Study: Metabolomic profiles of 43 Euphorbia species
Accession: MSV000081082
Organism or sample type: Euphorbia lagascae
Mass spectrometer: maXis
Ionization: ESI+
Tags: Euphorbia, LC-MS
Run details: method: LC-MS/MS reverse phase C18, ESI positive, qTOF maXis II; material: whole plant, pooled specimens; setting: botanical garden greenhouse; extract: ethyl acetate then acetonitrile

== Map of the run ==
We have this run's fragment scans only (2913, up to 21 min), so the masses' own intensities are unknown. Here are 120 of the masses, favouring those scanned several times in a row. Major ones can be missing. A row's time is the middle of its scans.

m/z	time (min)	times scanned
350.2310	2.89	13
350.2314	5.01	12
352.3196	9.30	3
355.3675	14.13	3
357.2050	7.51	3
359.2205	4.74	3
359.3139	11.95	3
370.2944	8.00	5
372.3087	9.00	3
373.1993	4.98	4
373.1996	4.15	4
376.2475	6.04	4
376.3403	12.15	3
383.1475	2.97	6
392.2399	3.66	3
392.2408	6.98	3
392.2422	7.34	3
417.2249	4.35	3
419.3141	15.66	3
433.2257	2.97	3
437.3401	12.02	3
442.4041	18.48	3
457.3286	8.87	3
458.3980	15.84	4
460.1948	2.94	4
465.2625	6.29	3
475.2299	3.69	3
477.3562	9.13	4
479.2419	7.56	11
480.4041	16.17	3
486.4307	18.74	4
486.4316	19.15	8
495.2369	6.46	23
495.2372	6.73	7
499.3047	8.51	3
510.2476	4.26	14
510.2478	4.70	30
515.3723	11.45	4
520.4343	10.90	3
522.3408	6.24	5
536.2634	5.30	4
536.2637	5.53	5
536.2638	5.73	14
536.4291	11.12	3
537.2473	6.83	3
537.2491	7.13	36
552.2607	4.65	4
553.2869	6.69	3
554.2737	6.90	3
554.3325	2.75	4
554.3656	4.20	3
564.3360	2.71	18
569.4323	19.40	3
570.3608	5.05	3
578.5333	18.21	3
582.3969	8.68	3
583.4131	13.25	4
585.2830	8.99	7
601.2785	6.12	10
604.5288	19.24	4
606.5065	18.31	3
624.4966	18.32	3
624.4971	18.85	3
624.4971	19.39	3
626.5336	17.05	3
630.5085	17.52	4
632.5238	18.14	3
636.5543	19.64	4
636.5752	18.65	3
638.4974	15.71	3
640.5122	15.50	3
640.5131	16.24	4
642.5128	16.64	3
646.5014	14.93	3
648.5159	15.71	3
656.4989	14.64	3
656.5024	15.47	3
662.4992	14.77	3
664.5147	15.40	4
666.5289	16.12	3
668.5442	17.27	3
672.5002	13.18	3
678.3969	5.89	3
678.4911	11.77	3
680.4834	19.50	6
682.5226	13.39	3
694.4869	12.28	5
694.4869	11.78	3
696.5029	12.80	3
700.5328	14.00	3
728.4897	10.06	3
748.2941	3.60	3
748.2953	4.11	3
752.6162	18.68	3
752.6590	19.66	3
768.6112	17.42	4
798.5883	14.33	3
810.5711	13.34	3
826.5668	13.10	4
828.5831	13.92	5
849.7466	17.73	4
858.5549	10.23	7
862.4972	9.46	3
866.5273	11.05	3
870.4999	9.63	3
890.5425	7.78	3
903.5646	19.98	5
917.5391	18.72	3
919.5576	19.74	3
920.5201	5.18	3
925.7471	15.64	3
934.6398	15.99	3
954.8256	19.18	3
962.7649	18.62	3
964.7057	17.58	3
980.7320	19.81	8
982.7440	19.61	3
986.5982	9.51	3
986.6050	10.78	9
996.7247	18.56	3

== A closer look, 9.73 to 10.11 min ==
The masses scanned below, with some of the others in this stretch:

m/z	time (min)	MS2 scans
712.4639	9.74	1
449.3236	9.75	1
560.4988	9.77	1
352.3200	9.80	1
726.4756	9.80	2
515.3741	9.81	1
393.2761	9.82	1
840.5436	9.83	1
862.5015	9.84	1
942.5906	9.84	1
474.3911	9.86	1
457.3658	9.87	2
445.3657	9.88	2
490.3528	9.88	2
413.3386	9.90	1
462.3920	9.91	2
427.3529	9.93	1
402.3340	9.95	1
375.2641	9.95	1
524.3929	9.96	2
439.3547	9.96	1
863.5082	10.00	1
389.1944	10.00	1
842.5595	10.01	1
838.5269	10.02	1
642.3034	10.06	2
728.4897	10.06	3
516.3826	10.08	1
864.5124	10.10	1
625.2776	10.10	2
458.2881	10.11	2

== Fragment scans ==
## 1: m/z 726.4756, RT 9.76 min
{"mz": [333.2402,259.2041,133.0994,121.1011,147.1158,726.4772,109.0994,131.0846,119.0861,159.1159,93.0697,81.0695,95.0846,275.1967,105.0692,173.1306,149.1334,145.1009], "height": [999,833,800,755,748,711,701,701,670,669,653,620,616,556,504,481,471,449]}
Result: Precursor ion composition C39H68NO11+; no structure assigned.
Peaks: 726.4772 C39H68NO11+ (precursor); 333.2402 C21H33O3+; 259.2041 C18H27O+; 173.1306 C13H17+; 159.1159 C12H15+; 145.1009 C11H13+; 131.0846 C10H11+; 109.0994 C8H13+; 105.0692 C8H9+; 95.0846 C7H11+; 93.0697 C7H9+; 81.0695 C6H9+

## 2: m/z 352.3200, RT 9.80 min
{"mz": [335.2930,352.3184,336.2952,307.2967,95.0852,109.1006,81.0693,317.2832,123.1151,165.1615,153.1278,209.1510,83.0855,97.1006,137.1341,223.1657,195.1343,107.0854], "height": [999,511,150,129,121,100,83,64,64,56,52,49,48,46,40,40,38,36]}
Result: Composition C22H42NO2+; not identified further.
Peaks: 352.3184 C22H42NO2+ (precursor); 335.2930 C22H39O2+ loss of NH3; 317.2832 C22H37O+ loss of H2O + NH3; 307.2967 C21H39O+ loss of CH3NO; 209.1510 C13H21O2+ loss of C9H21N; 165.1615 C12H21+ loss of C10H21NO2; 123.1151 C9H15+; 109.1006 C8H13+; 97.1006 C7H13+; 95.0852 C7H11+; 83.0855 C6H11+; 81.0693 C6H9+

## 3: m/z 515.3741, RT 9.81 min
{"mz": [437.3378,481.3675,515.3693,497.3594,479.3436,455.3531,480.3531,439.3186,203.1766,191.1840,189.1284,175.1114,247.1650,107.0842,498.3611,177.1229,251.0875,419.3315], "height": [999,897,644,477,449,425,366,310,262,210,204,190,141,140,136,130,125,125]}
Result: Ion formula probably C32H51O5+. This scan alone may not settle the call.

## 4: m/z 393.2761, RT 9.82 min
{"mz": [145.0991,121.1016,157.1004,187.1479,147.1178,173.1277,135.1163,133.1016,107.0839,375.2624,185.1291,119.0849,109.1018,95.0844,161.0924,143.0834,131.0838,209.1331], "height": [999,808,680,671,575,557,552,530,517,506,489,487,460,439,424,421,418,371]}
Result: Neutral losses: H2O to 375.2624. By mass alone: 157.1004 C12H13+, 131.0838 C10H11+, 119.0849 C9H11+, 107.0839 C8H11+, 95.0844 C7H11+. Formula: undetermined. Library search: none.

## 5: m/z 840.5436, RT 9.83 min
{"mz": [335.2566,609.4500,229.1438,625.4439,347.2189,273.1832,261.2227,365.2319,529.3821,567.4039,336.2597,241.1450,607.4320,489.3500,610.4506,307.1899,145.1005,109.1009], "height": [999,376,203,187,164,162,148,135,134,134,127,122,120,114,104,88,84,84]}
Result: By mass alone: 145.1005 C11H13+, 109.1009 C8H13+. Formula: undetermined. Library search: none.

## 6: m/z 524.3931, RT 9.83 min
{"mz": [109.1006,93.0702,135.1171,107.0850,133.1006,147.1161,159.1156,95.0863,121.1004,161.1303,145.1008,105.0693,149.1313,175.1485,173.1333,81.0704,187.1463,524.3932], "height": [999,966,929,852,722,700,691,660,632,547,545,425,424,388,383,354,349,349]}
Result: Composition C30H54NO6+; not identified further.
Peaks: 524.3932 C30H54NO6+ (precursor); 187.1463 C14H19+; 159.1156 C12H15+; 145.1008 C11H13+; 109.1006 C8H13+; 107.0850 C8H11+; 105.0693 C8H9+

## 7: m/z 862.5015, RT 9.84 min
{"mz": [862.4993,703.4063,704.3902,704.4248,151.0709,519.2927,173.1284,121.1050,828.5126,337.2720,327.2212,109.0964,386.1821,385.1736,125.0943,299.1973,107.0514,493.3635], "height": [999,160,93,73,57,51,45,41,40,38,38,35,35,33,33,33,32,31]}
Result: Neutral losses: H2S to 828.5126. Formula: undetermined. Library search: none.

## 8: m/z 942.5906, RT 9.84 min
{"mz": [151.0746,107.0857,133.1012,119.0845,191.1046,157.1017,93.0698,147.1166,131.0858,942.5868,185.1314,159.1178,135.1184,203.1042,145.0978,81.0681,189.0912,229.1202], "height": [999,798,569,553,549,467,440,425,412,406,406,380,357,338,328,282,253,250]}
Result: By mass alone: 119.0845 C9H11+, 93.0698 C7H9+. Formula: undetermined. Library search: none.

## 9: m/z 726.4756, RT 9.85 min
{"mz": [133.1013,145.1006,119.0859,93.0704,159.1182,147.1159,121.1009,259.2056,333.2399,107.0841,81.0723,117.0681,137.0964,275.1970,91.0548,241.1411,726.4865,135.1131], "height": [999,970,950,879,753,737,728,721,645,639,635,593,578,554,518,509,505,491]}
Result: By mass alone: 145.1006 C11H13+, 117.0681 C9H9+, 107.0841 C8H11+. Formula: undetermined. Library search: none.

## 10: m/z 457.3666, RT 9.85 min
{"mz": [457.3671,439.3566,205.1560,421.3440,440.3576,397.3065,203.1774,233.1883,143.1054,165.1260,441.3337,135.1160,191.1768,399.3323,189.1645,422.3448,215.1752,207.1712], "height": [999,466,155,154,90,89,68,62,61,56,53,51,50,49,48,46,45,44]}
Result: C30H49O3+; most likely C30H48O3 as [M+H]+. No structure assigned. This scan alone may not settle the call.
Peaks: 457.3671 C30H49O3+ (precursor); 441.3337 C29H45O3+ loss of CH4; 421.3440 C30H45O+ loss of 2 H2O; 397.3065 C27H41O2+ loss of C3H8O; 233.1883 C16H25O+; 205.1560 C14H21O+; 203.1774 C15H23+; 165.1260 C11H17O+; 143.1054 C8H15O2+

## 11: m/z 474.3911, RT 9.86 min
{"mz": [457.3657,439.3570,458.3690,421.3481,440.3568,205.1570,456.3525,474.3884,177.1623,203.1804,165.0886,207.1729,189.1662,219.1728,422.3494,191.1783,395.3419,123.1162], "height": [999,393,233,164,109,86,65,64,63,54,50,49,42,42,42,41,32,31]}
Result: Ion formula probably C30H52NO3+. Another ion of the same compound would help confirm this.
Peaks: 474.3884 C30H52NO3+ (precursor); 457.3657 C30H49O3+ loss of NH3; 219.1728 C15H23O+; 207.1729 C14H23O+; 205.1570 C14H21O+; 191.1783 C14H23+; 177.1623 C13H21+

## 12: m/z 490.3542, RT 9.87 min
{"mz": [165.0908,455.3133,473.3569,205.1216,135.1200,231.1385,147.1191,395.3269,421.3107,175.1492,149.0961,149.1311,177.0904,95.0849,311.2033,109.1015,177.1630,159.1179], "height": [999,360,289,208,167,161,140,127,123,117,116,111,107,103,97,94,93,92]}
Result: Neutral losses: H2O + NH3 to 455.3133. By mass alone: 95.0849 C7H11+. Formula: undetermined. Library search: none.

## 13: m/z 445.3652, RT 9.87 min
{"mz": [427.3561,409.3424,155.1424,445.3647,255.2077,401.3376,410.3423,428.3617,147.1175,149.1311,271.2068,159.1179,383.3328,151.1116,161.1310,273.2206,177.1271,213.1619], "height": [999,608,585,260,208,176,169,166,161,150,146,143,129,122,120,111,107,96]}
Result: Composition C29H49O3+; not identified further.
Peaks: 445.3647 C29H49O3+ (precursor); 427.3561 C29H47O2+ loss of H2O; 409.3424 C29H45O+ loss of 2 H2O; 401.3376 C27H45O2+ loss of C2H4O; 273.2206 C19H29O+ loss of C10H20O2; 255.2077 C19H27+ loss of C10H22O3; 213.1619 C16H21+; 155.1424 C10H19O+

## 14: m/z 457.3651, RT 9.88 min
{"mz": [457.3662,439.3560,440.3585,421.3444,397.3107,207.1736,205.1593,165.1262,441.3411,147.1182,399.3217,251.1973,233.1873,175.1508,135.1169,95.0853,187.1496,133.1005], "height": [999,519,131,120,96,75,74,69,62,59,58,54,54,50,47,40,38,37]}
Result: C30H49O3+; most likely C30H48O3 as [M+H]+. No structure assigned.
Peaks: 457.3662 C30H49O3+ (precursor); 439.3560 C30H47O2+ loss of H2O; 421.3444 C30H45O+ loss of 2 H2O; 399.3217 C27H43O2+ loss of C3H6O; 251.1973 C16H27O2+; 233.1873 C16H25O+; 207.1736 C14H23O+; 165.1262 C11H17O+; 95.0853 C7H11+

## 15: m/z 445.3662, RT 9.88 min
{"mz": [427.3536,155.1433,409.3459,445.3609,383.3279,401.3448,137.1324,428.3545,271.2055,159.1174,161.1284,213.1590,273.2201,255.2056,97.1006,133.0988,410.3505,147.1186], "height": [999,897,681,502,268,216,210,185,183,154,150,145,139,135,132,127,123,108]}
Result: Neutral losses: H2O to 427.3536. By mass alone: 97.1006 C7H13+. Formula: undetermined. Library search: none.

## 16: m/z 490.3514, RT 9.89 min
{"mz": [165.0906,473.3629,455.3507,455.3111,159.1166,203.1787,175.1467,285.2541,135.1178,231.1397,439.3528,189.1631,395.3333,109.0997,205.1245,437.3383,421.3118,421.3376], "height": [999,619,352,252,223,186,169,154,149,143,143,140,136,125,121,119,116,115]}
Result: Neutral losses: H2O + NH3 to 455.3111. By mass alone: 165.0906 C10H13O2+, 109.0997 C8H13+. Formula: undetermined. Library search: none.

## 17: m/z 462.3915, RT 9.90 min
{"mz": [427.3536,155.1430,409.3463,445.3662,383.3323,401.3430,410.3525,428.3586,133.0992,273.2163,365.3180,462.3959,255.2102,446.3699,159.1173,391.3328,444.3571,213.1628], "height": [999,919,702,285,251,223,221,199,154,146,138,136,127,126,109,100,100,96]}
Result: C29H52NO3+; most likely C29H48O3 as [M+NH4]+. No structure assigned.

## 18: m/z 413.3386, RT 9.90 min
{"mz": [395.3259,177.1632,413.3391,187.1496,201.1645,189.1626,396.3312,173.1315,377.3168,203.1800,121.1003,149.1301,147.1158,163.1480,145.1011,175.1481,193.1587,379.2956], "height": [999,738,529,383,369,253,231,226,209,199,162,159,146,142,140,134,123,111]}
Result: Ion formula probably C28H45O2+.
Peaks: 413.3391 C28H45O2+ (precursor); 395.3259 C28H43O+ loss of H2O; 379.2956 C27H39O+; 377.3168 C28H41+ loss of 2 H2O; 189.1626 C14H21+; 177.1632 C13H21+; 173.1315 C13H17+

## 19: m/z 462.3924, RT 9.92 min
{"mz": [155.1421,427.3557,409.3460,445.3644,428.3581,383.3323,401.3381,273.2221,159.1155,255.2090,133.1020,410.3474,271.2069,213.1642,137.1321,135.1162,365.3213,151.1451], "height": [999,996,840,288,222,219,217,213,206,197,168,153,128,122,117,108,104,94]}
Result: C29H52NO3+; most likely C29H48O3 as [M+NH4]+. No structure assigned. Class: Steroids and steroid derivatives.
Peaks: 445.3644 C29H49O3+ loss of NH3; 427.3557 C29H47O2+ loss of H2O + NH3; 401.3381 C27H45O2+ loss of C2H7NO; 159.1155 C12H15+; 155.1421 C10H19O+; 137.1321 C10H17+

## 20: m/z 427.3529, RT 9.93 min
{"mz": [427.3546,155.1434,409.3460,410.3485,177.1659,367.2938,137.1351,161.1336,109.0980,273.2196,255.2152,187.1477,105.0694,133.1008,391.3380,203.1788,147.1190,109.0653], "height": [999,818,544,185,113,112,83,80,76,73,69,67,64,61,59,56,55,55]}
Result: By mass alone: 105.0694 C8H9+. Formula: undetermined. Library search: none.

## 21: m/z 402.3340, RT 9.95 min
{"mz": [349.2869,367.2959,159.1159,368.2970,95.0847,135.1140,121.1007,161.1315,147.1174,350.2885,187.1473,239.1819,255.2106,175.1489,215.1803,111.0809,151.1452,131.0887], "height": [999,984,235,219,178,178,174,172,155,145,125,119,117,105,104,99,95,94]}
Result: Neutral losses: H2O + NH3 to 367.2959. Tentative formulas, best first: C26H44NO2+ 0.60. If right, neutral C26H43NO2, [M+H]+. Assuming C26H44NO2+: assigned ions: 367.2959 C26H39O+, 349.2869 C26H37+, 187.1473 C14H19+, 159.1159 C12H15+, 95.0847 C7H11+. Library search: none.

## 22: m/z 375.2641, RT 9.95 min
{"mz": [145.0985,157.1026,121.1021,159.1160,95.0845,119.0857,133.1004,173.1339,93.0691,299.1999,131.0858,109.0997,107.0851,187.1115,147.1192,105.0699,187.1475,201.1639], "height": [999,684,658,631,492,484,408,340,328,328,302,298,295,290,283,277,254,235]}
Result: By mass alone: 159.1160 C12H15+, 109.0997 C8H13+, 107.0851 C8H11+, 105.0699 C8H9+, 95.0845 C7H11+, 93.0691 C7H9+. Formula: undetermined. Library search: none.

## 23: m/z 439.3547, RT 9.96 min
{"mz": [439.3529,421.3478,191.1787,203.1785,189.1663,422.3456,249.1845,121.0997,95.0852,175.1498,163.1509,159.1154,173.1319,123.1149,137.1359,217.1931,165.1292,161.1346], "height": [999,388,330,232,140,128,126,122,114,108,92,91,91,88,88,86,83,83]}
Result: Composition C30H47O2+; not identified further.

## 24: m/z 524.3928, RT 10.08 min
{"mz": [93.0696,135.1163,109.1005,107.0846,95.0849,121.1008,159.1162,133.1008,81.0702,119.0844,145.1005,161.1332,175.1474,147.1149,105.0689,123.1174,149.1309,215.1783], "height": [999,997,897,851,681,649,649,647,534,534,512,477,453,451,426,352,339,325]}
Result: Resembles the [M+NH4]+ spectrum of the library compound (CCC1C(O)C2C(CC(O)C3(C)C(C(C)CC(C)C(=O)O)CCC23)C2(C)CCC(O)CC12, m/z 468.3684); the precursor differs by +C3H4O. Ion C30H54NO6+, neutral C30H50O6. The formula is firmer than the structure.
Peaks: 175.1474 C13H19+; 159.1162 C12H15+; 145.1005 C11H13+; 119.0844 C9H11+; 109.1005 C8H13+; 107.0846 C8H11+; 105.0689 C8H9+; 95.0849 C7H11+; 93.0696 C7H9+; 81.0702 C6H9+

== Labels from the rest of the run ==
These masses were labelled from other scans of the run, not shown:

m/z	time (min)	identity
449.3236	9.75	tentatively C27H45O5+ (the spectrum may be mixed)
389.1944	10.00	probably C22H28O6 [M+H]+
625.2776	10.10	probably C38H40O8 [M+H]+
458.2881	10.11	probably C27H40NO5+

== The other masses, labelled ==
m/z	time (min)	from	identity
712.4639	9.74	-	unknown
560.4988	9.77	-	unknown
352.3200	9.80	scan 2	C22H42NO2+
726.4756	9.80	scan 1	C39H68NO11+
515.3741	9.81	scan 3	tentatively C32H51O5+
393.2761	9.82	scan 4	unknown
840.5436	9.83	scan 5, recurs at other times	unknown (perhaps background, or a peak's tail)
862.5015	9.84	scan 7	unknown
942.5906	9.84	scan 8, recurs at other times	unknown (perhaps background, or a peak's tail)
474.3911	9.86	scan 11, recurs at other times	tentatively C30H52NO3+ (perhaps background, or a peak's tail)
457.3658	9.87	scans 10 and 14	probably C30H48O3 [M+H]+
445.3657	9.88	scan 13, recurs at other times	C29H49O3+ (perhaps background, or a peak's tail)
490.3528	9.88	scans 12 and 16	unknown
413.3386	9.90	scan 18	tentatively C28H45O2+
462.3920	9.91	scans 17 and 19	probably C29H48O3 [M+NH4]+
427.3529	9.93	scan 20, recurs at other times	unknown (perhaps background, or a peak's tail)
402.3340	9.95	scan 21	unknown
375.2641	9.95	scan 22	unknown
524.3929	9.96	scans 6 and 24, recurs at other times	probably C30H50O6 [M+NH4]+ (perhaps background, or a peak's tail)
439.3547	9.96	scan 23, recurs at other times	probably C30H47O2+ (perhaps background, or a peak's tail)
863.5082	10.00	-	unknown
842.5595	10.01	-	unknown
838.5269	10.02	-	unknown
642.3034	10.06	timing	probably [M+NH4]+ of the molecule that gives 625.2776 (C38H40O8)
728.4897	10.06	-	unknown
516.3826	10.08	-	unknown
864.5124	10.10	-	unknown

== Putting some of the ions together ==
- At 10.10 min, 2 masses probably come from one molecule, C38H40O8: 625.2776 [M+H]+ and 642.3034 [M+NH4]+.